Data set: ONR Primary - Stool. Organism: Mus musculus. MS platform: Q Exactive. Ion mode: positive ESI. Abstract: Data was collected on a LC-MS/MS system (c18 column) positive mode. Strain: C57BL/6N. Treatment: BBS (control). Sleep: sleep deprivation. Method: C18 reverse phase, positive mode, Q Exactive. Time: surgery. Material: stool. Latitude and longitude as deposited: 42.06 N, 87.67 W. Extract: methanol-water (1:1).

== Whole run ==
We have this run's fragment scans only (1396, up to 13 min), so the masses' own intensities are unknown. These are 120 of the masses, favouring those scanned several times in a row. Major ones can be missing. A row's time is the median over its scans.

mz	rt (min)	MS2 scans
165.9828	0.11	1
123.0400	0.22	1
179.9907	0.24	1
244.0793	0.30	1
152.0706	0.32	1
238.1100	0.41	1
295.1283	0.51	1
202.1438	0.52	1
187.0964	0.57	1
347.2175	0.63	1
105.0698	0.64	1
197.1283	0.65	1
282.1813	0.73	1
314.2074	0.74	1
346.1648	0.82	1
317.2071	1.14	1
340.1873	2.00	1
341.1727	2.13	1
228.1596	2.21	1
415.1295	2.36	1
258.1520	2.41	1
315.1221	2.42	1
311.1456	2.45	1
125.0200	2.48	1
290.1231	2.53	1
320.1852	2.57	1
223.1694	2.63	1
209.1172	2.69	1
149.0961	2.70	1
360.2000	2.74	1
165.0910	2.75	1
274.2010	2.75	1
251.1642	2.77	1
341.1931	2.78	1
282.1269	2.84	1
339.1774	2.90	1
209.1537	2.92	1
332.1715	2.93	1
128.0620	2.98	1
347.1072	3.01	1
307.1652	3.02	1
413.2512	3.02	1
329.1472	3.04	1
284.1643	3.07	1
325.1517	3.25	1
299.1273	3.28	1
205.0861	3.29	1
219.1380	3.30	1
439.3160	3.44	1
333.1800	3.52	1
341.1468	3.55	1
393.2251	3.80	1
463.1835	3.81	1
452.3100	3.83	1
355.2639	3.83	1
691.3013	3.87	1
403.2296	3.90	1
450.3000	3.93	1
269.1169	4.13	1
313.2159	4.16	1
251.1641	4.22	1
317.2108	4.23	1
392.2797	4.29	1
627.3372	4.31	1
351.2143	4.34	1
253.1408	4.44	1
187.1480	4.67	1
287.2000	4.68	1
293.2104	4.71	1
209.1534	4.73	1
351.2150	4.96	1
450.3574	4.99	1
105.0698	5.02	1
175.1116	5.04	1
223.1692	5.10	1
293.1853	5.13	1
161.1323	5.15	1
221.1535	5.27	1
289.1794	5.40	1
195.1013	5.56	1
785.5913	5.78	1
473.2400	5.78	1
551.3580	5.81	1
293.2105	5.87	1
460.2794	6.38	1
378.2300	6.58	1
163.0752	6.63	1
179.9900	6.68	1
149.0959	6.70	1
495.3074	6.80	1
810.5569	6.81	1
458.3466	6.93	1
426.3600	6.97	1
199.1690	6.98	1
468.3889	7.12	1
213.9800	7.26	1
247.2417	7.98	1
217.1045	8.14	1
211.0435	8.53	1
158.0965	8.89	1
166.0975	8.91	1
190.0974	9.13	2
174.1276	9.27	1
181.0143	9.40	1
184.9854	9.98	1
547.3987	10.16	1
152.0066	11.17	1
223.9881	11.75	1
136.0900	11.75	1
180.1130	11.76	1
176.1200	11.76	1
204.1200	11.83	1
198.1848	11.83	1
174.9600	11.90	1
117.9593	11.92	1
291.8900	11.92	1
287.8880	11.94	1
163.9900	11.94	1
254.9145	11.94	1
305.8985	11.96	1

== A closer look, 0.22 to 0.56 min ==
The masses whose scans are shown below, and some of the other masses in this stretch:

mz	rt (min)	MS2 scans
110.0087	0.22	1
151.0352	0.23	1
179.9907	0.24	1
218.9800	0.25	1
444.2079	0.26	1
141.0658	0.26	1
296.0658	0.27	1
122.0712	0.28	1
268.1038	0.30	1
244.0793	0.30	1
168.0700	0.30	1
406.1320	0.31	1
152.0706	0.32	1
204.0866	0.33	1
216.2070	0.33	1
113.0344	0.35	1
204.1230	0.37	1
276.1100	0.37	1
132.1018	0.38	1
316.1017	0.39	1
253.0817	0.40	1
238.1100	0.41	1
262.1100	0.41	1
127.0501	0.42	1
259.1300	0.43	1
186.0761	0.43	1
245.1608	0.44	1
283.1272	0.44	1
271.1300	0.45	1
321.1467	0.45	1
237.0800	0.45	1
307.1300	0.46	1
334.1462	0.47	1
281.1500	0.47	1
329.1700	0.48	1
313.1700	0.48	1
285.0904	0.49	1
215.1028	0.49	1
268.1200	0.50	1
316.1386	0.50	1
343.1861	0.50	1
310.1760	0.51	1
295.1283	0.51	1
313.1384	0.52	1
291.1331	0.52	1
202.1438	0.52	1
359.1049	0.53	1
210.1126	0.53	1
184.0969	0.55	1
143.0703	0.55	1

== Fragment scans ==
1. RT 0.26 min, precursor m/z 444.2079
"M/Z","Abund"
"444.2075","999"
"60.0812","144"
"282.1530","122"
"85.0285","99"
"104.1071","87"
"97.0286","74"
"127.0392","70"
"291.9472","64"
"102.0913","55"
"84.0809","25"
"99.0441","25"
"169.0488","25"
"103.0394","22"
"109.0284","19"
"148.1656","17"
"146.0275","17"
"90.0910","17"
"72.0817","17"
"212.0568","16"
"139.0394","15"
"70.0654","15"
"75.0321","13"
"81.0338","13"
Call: Ion formula C17H34NO12+; adduct and structure open.
Fragment ions:
- 444.2075: C17H34NO12+ precursor
- 169.0488: C8H9O4+
- 139.0394: C7H7O3+
- 127.0392: C6H7O3+
- 109.0284: C6H5O2+
- 104.1071: C5H14NO+
- 103.0394: C4H7O3+
- 102.0913: C5H12NO+
- 99.0441: C5H7O2+
- 97.0286: C5H5O2+
- 90.0910: C4H12NO+
- 85.0285: C4H5O2+
- 84.0809: C5H10N+
- 81.0338: C5H5O+
- 72.0817: C4H10N+
- 70.0654: C4H8N+
- 60.0812: C3H10N+

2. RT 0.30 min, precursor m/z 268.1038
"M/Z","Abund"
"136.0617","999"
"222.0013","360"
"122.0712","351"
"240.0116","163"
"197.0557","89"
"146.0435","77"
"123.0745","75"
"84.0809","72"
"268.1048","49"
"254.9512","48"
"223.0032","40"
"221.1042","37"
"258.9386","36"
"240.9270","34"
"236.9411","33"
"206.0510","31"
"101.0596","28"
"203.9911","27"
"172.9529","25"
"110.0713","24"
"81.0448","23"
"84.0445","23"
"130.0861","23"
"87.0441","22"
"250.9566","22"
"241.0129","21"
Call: Ion formula C10H14N5O4+; adduct and structure open.
Fragment ions:
- 268.1048: C10H14N5O4+ precursor
- 197.0557: C8H9N2O4+
- 136.0617: C5H6N5+
- 122.0712: C6H8N3+
- 84.0809: C5H10N+

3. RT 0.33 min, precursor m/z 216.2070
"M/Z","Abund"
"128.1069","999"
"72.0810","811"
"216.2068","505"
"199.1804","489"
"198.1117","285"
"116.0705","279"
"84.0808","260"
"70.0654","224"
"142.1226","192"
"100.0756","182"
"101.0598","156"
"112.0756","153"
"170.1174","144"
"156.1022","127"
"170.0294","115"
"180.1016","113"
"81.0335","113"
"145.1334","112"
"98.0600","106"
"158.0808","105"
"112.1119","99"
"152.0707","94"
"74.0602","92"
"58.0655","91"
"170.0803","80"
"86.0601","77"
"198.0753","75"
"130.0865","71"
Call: Ion C11H26N3O+, likely [M+H]+ of C11H25N3O; structure open.
Fragment ions:
- 216.2068: C11H26N3O+ precursor
- 199.1804: C11H23N2O+
- 145.1334: C7H17N2O+
- 142.1226: C8H16NO+
- 128.1069: C7H14NO+
- 112.1119: C7H14N+
- 112.0756: C6H10NO+
- 100.0756: C5H10NO+
- 98.0600: C5H8NO+
- 86.0601: C4H8NO+
- 84.0808: C5H10N+
- 81.0335: C5H5O+
- 74.0602: C3H8NO+
- 72.0810: C4H10N+
- 70.0654: C4H8N+
- 58.0655: C3H8N+

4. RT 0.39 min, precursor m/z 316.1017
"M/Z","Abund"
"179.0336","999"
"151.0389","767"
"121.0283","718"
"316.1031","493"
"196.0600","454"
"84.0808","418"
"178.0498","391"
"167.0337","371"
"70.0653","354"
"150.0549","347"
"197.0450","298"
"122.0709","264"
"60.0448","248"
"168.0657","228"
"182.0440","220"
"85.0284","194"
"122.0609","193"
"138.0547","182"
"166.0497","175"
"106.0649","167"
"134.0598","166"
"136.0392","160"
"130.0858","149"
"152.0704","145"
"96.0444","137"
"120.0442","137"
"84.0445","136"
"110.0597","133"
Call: Tentative composition C13H18NO8+.
Candidates for C13H19NO9 [M+H-H2O]+, with the chance of each:
- 5-N-Acetyl-9-O-acetyl-2-deoxy-2,3-didehydro-neuraminic acid, CC(=O)NC1C(O)C=C(C(=O)O)OC1C(O)C(O)COC(C)=O 0.12
- not listed 0.88
Fragment ions:
- 316.1031: C13H18NO8+ precursor
- 197.0450: C9H9O5+
- 196.0600: C9H10NO4+
- 182.0440: C8H8NO4+
- 179.0336: C9H7O4+
- 178.0498: C9H8NO3+
- 168.0657: C8H10NO3+
- 167.0337: C8H7O4+
- 166.0497: C8H8NO3+
- 152.0704: C8H10NO2+
- 151.0389: C8H7O3+
- 150.0549: C8H8NO2+
- 138.0547: C7H8NO2+
- 136.0392: C7H6NO2+
- 134.0598: C8H8NO+
- 130.0858: C6H12NO2+
- 122.0609: C7H8NO+
- 121.0283: C7H5O2+
- 120.0442: C7H6NO+
- 110.0597: C6H8NO+
- 106.0649: C7H8N+
- 96.0444: C5H6NO+
- 85.0284: C4H5O2+
- 84.0808: C5H10N+
- 84.0445: C4H6NO+
- 70.0653: C4H8N+
- 60.0448: C2H6NO+

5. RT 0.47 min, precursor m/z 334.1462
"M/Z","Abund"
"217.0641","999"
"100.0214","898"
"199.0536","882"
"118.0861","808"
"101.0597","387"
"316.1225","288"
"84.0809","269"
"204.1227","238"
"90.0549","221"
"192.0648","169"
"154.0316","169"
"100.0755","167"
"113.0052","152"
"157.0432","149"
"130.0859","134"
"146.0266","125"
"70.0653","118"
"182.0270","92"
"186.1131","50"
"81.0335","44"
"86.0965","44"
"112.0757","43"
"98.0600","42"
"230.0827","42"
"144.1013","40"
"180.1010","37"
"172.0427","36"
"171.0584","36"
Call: By mass alone: 118.0861 C5H12NO2+, 101.0597 C5H9O2+, 100.0755 C5H10NO+, 90.0549 C3H8NO2+, 84.0809 C5H10N+, 70.0653 C4H8N+.

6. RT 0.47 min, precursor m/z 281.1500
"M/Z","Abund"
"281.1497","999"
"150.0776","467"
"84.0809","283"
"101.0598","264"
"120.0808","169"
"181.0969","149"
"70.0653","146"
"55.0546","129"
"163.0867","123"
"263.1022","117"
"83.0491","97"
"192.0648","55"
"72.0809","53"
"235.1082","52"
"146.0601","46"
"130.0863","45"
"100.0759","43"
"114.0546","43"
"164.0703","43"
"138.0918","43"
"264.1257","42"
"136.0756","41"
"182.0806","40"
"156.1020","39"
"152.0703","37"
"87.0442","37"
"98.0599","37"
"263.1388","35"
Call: Tentative composition C14H21N2O4+. A better scan would help confirm this.
Fragment ions:
- 281.1497: C14H21N2O4+ precursor
- 263.1388: C14H19N2O3+
- 235.1082: C12H15N2O3+
- 192.0648: C10H10NO3+
- 182.0806: C9H12NO3+
- 181.0969: C9H13N2O2+
- 164.0703: C9H10NO2+
- 163.0867: C9H11N2O+
- 156.1020: C8H14NO2+
- 152.0703: C8H10NO2+
- 146.0601: C9H8NO+
- 138.0918: C8H12NO+
- 136.0756: C8H10NO+
- 130.0863: C6H12NO2+
- 120.0808: C8H10N+
- 114.0546: C5H8NO2+
- 101.0598: C5H9O2+
- 100.0759: C5H10NO+
- 98.0599: C5H8NO+
- 87.0442: C4H7O2+
- 84.0809: C5H10N+
- 83.0491: C5H7O+
- 72.0809: C4H10N+
- 70.0653: C4H8N+
- 55.0546: C4H7+

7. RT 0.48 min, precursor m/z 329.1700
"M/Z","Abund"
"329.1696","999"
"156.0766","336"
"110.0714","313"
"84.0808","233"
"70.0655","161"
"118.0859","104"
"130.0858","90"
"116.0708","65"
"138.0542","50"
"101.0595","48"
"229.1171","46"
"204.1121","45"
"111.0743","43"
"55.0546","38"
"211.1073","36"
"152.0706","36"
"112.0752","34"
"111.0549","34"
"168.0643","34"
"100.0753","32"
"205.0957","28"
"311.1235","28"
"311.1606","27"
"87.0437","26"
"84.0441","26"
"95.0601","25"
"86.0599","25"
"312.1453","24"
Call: By mass alone: 156.0766 C6H10N3O2+, 152.0706 C8H10NO2+, 118.0859 C5H12NO2+, 116.0708 C5H10NO2+, 111.0549 C5H7N2O+, 110.0714 C5H8N3+, 101.0595 C5H9O2+, 95.0601 C5H7N2+, 87.0437 C4H7O2+, 86.0599 C4H8NO+, 84.0808 C5H10N+, 84.0441 C4H6NO+, 70.0655 C4H8N+, 55.0546 C4H7+.

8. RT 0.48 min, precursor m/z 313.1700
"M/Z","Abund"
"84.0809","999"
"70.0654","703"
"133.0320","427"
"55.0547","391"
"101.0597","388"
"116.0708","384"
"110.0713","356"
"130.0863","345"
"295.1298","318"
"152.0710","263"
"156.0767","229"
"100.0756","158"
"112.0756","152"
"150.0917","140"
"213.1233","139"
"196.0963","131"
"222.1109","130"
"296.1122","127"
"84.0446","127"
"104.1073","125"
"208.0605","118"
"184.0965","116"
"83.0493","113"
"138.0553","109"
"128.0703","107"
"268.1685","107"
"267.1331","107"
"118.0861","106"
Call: By mass alone: 156.0767 C6H10N3O2+, 152.0710 C8H10NO2+, 150.0917 C9H12NO+, 138.0553 C7H8NO2+, 130.0863 C6H12NO2+, 118.0861 C5H12NO2+, 116.0708 C5H10NO2+, 112.0756 C6H10NO+, 110.0713 C5H8N3+, 104.1073 C5H14NO+, 101.0597 C5H9O2+, 100.0756 C5H10NO+, 84.0809 C5H10N+, 84.0446 C4H6NO+, 83.0493 C5H7O+, 70.0654 C4H8N+, 55.0547 C4H7+.

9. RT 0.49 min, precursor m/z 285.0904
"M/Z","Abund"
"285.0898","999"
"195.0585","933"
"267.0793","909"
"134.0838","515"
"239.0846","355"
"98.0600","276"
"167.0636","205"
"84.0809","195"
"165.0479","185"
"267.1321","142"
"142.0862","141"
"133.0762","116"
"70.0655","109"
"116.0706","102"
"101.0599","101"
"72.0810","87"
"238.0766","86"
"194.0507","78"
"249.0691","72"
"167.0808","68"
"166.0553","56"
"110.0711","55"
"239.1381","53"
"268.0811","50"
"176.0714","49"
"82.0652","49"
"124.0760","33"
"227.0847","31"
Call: Formula C12H16N2O4S ([M+H]+), rings plus double bonds: 6. No structure assigned.
Fragment ions:
- 285.0898: C12H17N2O4S+ precursor
- 267.0793: C12H15N2O3S+
- 249.0691: C12H13N2O2S+
- 239.0846: C11H15N2O2S+
- 195.0585: C9H11N2OS+
- 176.0714: C10H10NO2+
- 167.0808: C8H11N2O2+
- 167.0636: C8H11N2S+
- 165.0479: C8H9N2S+
- 142.0862: C7H12NO2+
- 134.0838: C8H10N2+•
- 133.0762: C8H9N2+
- 116.0706: C5H10NO2+
- 101.0599: C5H9O2+
- 98.0600: C5H8NO+
- 84.0809: C5H10N+
- 82.0652: C5H8N+
- 72.0810: C4H10N+
- 70.0655: C4H8N+

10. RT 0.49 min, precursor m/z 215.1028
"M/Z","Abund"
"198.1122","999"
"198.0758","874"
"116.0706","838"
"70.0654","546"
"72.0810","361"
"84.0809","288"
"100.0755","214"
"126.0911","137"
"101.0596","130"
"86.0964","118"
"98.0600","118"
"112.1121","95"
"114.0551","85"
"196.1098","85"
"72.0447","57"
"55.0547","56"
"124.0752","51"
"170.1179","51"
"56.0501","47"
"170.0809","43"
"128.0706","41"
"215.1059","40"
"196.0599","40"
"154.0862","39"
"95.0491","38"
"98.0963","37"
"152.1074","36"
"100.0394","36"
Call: Ion C9H15N2O4+, likely [M+H]+ of C9H14N2O4; structure open. Likely class: Carboxylic acids and derivatives.
Candidates for C9H14N2O4 [M+H]+, with the chance of each:
- NC(=O)CCC(=O)N1CCCC1C(=O)O (in silico) 0.16
- not listed 0.84
Fragment ions:
- 198.0758: C9H12NO4+
- 170.0809: C8H12NO3+
- 128.0706: C6H10NO2+
- 126.0911: C7H12NO+
- 124.0752: C7H10NO+
- 116.0706: C5H10NO2+
- 114.0551: C5H8NO2+
- 112.1121: C7H14N+
- 101.0596: C5H9O2+
- 100.0755: C5H10NO+
- 98.0600: C5H8NO+
- 86.0964: C5H12N+
- 84.0809: C5H10N+
- 72.0810: C4H10N+
- 72.0447: C3H6NO+
- 70.0654: C4H8N+
- 56.0501: C3H6N+
- 55.0547: C4H7+

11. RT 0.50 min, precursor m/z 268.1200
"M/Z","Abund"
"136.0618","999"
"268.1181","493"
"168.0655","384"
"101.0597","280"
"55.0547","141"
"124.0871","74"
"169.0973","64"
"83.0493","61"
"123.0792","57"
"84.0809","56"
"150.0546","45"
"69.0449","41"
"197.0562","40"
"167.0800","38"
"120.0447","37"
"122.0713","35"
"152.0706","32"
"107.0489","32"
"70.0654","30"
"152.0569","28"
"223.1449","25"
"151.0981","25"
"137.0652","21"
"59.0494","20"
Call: By mass alone: 136.0618 C5H6N5+, 124.0871 C6H10N3+, 101.0597 C5H9O2+, 84.0809 C5H10N+, 83.0493 C5H7O+, 55.0547 C4H7+.

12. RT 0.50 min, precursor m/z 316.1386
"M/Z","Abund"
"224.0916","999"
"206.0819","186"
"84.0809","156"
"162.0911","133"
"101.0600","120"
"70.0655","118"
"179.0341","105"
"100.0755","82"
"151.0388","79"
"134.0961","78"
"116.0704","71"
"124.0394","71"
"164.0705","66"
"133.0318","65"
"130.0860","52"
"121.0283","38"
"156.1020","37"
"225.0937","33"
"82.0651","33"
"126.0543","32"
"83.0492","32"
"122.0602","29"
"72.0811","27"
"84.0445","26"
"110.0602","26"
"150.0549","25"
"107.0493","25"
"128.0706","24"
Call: Tentative composition C14H22NO7+. Another ion of the same compound would help confirm this.
Fragment ions:
- 224.0916: C11H14NO4+
- 206.0819: C11H12NO3+
- 164.0705: C9H10NO2+
- 162.0911: C10H12NO+
- 151.0388: C8H7O3+
- 134.0961: C9H12N+
- 130.0860: C6H12NO2+
- 124.0394: C6H6NO2+
- 116.0704: C5H10NO2+
- 101.0600: C5H9O2+
- 100.0755: C5H10NO+
- 84.0809: C5H10N+
- 70.0655: C4H8N+

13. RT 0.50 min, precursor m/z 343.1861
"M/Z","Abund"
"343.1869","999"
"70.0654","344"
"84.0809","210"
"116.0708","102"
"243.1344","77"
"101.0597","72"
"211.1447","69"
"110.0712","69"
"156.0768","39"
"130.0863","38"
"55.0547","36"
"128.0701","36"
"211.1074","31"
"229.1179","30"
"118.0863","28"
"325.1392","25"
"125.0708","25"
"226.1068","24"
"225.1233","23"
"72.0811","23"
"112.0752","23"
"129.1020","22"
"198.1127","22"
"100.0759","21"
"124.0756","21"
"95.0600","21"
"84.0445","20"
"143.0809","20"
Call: Tentative composition C16H27N2O6+. Another ion of the same compound would help confirm this.
Fragment ions:
- 343.1869: C16H27N2O6+ precursor
- 243.1344: C11H19N2O4+
- 229.1179: C10H17N2O4+
- 226.1068: C11H16NO4+
- 225.1233: C11H17N2O3+
- 211.1447: C11H19N2O2+
- 211.1074: C10H15N2O3+
- 198.1127: C10H16NO3+
- 143.0809: C6H11N2O2+
- 130.0863: C6H12NO2+
- 129.1020: C6H13N2O+
- 128.0701: C6H10NO2+
- 125.0708: C6H9N2O+
- 124.0756: C7H10NO+
- 118.0863: C5H12NO2+
- 116.0708: C5H10NO2+
- 101.0597: C5H9O2+
- 100.0759: C5H10NO+
- 95.0600: C5H7N2+
- 84.0809: C5H10N+
- 84.0445: C4H6NO+
- 72.0811: C4H10N+
- 70.0654: C4H8N+
- 55.0547: C4H7+

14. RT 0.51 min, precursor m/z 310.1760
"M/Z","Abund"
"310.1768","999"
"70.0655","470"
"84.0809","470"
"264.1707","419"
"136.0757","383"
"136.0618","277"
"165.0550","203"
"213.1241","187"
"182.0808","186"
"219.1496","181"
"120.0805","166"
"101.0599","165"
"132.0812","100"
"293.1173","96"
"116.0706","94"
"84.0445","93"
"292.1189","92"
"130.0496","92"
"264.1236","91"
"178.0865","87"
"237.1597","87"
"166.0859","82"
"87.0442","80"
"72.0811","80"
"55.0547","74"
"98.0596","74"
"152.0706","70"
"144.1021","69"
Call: Ion C15H24N3O4+, likely [M+H]+ of C15H23N3O4; structure open.
Candidates for C15H23N3O4 [M+H]+, with the chance of each:
- Pro-Pro-Pro, O=C(O)C1CCCN1C(=O)C1CCCN1C(=O)C1CCCN1 0.48
- not listed 0.52
Fragment ions:
- 310.1768: C15H24N3O4+ precursor
- 264.1707: C14H22N3O2+
- 264.1236: C14H18NO4+
- 237.1597: C13H21N2O2+
- 219.1496: C13H19N2O+
- 213.1241: C10H17N2O3+
- 182.0808: C9H12NO3+
- 178.0865: C10H12NO2+
- 166.0859: C9H12NO2+
- 165.0550: C9H9O3+
- 152.0706: C8H10NO2+
- 144.1021: C7H14NO2+
- 136.0757: C8H10NO+
- 132.0812: C9H10N+
- 130.0496: C5H8NO3+
- 120.0805: C8H10N+
- 116.0706: C5H10NO2+
- 101.0599: C5H9O2+
- 98.0596: C5H8NO+
- 87.0442: C4H7O2+
- 84.0809: C5H10N+
- 84.0445: C4H6NO+
- 72.0811: C4H10N+
- 70.0655: C4H8N+
- 55.0547: C4H7+

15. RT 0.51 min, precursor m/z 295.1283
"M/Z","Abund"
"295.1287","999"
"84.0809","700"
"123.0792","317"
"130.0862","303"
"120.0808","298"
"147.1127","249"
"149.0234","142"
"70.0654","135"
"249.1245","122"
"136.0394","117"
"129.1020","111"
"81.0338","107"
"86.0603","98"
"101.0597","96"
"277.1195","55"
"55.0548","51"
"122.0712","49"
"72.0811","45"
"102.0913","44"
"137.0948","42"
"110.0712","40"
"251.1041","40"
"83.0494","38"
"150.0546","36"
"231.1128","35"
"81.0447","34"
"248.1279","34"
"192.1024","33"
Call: Ion C14H19N2O5+, likely [M+H]+ of C14H18N2O5; structure open.
Fragment ions:
- 295.1287: C14H19N2O5+ precursor
- 231.1128: C13H15N2O2+
- 192.1024: C11H14NO2+
- 150.0546: C8H8NO2+
- 149.0234: C8H5O3+
- 147.1127: C6H15N2O2+
- 136.0394: C7H6NO2+
- 130.0862: C6H12NO2+
- 129.1020: C6H13N2O+
- 120.0808: C8H10N+
- 102.0913: C5H12NO+
- 101.0597: C5H9O2+
- 86.0603: C4H8NO+
- 84.0809: C5H10N+
- 83.0494: C5H7O+
- 81.0447: C4H5N2+
- 81.0338: C5H5O+
- 72.0811: C4H10N+
- 70.0654: C4H8N+
- 55.0548: C4H7+

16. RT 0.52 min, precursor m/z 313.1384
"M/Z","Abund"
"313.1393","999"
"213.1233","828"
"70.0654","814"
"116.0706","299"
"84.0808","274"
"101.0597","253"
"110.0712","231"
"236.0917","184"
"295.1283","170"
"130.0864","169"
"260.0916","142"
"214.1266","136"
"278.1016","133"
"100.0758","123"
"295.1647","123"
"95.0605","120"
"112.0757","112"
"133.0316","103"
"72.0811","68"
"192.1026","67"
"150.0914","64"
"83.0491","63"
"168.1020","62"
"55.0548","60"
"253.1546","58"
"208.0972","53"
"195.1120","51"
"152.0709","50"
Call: Ion C14H21N2O6+, likely [M+H]+ of C14H20N2O6; structure open.
Candidates for C14H20N2O6 [M+H]+, with the chance of each:
- O=C(O)CCC(=O)N1CCCC1C(=O)N1CCCC1C(=O)O (in silico) 0.19
- not listed 0.81
Fragment ions:
- 313.1393: C14H21N2O6+ precursor
- 295.1283: C14H19N2O5+
- 278.1016: C14H16NO5+
- 260.0916: C14H14NO4+
- 236.0917: C12H14NO4+
- 213.1233: C10H17N2O3+
- 208.0972: C11H14NO3+
- 195.1120: C10H15N2O2+
- 192.1026: C11H14NO2+
- 168.1020: C9H14NO2+
- 152.0709: C8H10NO2+
- 150.0914: C9H12NO+
- 130.0864: C6H12NO2+
- 116.0706: C5H10NO2+
- 112.0757: C6H10NO+
- 101.0597: C5H9O2+
- 100.0758: C5H10NO+
- 95.0605: C5H7N2+
- 84.0808: C5H10N+
- 83.0491: C5H7O+
- 72.0811: C4H10N+
- 70.0654: C4H8N+
- 55.0548: C4H7+

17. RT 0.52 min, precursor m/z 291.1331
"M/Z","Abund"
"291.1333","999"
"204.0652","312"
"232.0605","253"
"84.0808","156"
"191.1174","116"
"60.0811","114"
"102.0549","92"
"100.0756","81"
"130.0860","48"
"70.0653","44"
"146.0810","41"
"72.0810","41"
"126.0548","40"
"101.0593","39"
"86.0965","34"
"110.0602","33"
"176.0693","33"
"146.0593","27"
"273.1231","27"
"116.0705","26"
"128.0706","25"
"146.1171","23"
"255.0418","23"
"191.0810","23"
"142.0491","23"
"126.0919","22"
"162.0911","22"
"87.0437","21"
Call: Tentative composition C15H19N2O4+.
Candidates, with the chance of each:
- C[N+](C)(C)CC(=O)Oc1ccc2[nH]cc(CC(=O)O)c2c1 as [M]+ (in silico) 0.15
- 2-(butanoylamino)-3-(5-hydroxy-1H-indol-3-yl)propanoic acid, CCCC(=O)NC(Cc1c[nH]c2ccc(O)cc12)C(=O)O as [M+H]+ 0.05
- not listed 0.80
Fragment ions:
- 291.1333: C15H19N2O4+ precursor
- 273.1231: C15H17N2O3+
- 232.0605: C12H10NO4+
- 204.0652: C11H10NO3+
- 191.1174: C11H15N2O+
- 191.0810: C10H11N2O2+
- 162.0911: C10H12NO+
- 146.0810: C6H12NO3+
- 146.0593: C9H8NO+
- 142.0491: C6H8NO3+
- 130.0860: C6H12NO2+
- 128.0706: C6H10NO2+
- 126.0919: C7H12NO+
- 126.0548: C6H8NO2+
- 116.0705: C5H10NO2+
- 110.0602: C6H8NO+
- 102.0549: C4H8NO2+
- 101.0593: C5H9O2+
- 100.0756: C5H10NO+
- 87.0437: C4H7O2+
- 86.0965: C5H12N+
- 84.0808: C5H10N+
- 72.0810: C4H10N+
- 70.0653: C4H8N+
- 60.0811: C3H10N+

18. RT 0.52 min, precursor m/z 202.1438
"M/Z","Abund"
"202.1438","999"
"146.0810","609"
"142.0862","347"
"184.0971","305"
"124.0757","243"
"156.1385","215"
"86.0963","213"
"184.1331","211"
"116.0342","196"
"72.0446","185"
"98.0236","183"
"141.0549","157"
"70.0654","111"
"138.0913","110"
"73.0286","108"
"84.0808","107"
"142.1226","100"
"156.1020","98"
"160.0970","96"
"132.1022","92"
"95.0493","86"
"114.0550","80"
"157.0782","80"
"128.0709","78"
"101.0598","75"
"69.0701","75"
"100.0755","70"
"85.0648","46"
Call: Ion C10H20NO3+, likely [M+H]+ of C10H19NO3; structure open.
Fragment ions:
- 202.1438: C10H20NO3+ precursor
- 184.1331: C10H18NO2+
- 160.0970: C7H14NO3+
- 156.1385: C9H18NO+
- 156.1020: C8H14NO2+
- 146.0810: C6H12NO3+
- 142.1226: C8H16NO+
- 142.0862: C7H12NO2+
- 138.0913: C8H12NO+
- 132.1022: C6H14NO2+
- 128.0709: C6H10NO2+
- 124.0757: C7H10NO+
- 116.0342: C4H6NO3+
- 114.0550: C5H8NO2+
- 101.0598: C5H9O2+
- 100.0755: C5H10NO+
- 98.0236: C4H4NO2+
- 95.0493: C6H7O+
- 86.0963: C5H12N+
- 85.0648: C5H9O+
- 84.0808: C5H10N+
- 73.0286: C3H5O2+
- 72.0446: C3H6NO+
- 70.0654: C4H8N+
- 69.0701: C5H9+

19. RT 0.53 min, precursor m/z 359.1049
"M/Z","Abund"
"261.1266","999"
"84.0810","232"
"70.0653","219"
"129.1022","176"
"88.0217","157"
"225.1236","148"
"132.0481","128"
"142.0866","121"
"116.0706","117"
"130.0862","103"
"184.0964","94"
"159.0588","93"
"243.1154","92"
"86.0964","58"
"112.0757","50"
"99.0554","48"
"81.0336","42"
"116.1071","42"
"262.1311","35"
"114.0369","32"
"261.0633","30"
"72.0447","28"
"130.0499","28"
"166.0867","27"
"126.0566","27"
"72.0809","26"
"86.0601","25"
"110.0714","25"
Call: [M+H]+ of C11H23N2O7PS, probably Phosphopantetheine, CC(C)(COP(=O)(O)O)C(O)C(=O)NCCC(=O)NCCS. Likely class: Organic phosphoric acids and derivatives.
Candidates for C11H23N2O7PS [M+H]+, with the chance of each:
- Phosphopantetheine, CC(C)(COP(=O)(O)O)C(O)C(=O)NCCC(=O)NCCS 0.71
- 4'-Phosphopantetheine, CC(C)(COO[PH](=O)O)C(O)C(=O)NCCC(=O)NCCS 0.07
- CC(C)(CO)C(OP(=O)(O)O)C(=O)NCCC(=O)NCCS 0.03
- not listed 0.19
Fragment ions:
- 261.1266: C11H21N2O3S+ from *CC(C)(C)C(O)C(=O)NCCC(=O)NCCS
- 184.0964: C9H14NO3+
- 159.0588: C6H11N2OS+
- 142.0866: C7H12NO2+
- 132.0481: C5H10NOS+ from *CCC(=O)NCCS
- 130.0862: C6H12NO2+
- 129.1022: C6H13N2O+
- 116.1071: C6H14NO+
- 116.0706: C5H10NO2+
- 112.0757: C6H10NO+
- 99.0554: C4H7N2O+
- 88.0217: C3H6NS+
- 86.0964: C5H12N+
- 84.0810: C5H10N+
- 81.0336: C5H5O+
- 70.0653: C4H8N+

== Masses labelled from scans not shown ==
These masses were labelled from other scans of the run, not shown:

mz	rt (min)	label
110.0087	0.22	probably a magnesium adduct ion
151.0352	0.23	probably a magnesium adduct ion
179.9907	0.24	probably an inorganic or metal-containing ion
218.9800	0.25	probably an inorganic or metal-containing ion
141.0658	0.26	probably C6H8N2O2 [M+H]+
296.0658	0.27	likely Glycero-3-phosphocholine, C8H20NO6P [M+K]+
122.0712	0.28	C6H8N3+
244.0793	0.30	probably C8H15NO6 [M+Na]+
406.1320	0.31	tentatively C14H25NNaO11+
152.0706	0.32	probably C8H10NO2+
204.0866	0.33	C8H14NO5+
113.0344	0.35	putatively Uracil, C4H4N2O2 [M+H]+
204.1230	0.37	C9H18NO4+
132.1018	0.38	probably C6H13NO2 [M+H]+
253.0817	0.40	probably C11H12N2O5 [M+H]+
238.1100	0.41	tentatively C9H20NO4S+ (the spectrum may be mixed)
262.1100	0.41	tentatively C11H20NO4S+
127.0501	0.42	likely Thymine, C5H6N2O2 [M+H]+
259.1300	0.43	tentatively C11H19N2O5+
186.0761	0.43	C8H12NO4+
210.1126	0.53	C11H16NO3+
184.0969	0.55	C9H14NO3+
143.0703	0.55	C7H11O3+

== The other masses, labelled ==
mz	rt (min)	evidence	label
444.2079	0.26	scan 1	C17H34NO12+
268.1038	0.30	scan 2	C10H14N5O4+
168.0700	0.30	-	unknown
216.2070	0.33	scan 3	probably C11H25N3O [M+H]+
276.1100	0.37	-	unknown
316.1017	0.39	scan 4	tentatively C13H18NO8+
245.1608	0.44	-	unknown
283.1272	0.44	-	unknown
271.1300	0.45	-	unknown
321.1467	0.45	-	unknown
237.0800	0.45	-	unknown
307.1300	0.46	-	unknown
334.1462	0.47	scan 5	unknown
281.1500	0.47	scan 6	tentatively C14H21N2O4+
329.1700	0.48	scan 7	unknown
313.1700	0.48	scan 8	unknown
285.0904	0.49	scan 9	probably C12H16N2O4S [M+H]+
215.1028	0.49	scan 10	probably C9H14N2O4 [M+H]+
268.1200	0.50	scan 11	unknown
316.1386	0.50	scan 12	tentatively C14H22NO7+
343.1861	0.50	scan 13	tentatively C16H27N2O6+
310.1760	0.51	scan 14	probably C15H23N3O4 [M+H]+
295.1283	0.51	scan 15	probably C14H18N2O5 [M+H]+
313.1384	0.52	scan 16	probably C14H20N2O6 [M+H]+
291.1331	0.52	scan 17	tentatively C15H19N2O4+
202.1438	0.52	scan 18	probably C10H19NO3 [M+H]+
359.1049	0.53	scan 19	likely Phosphopantetheine, C11H23N2O7PS [M+H]+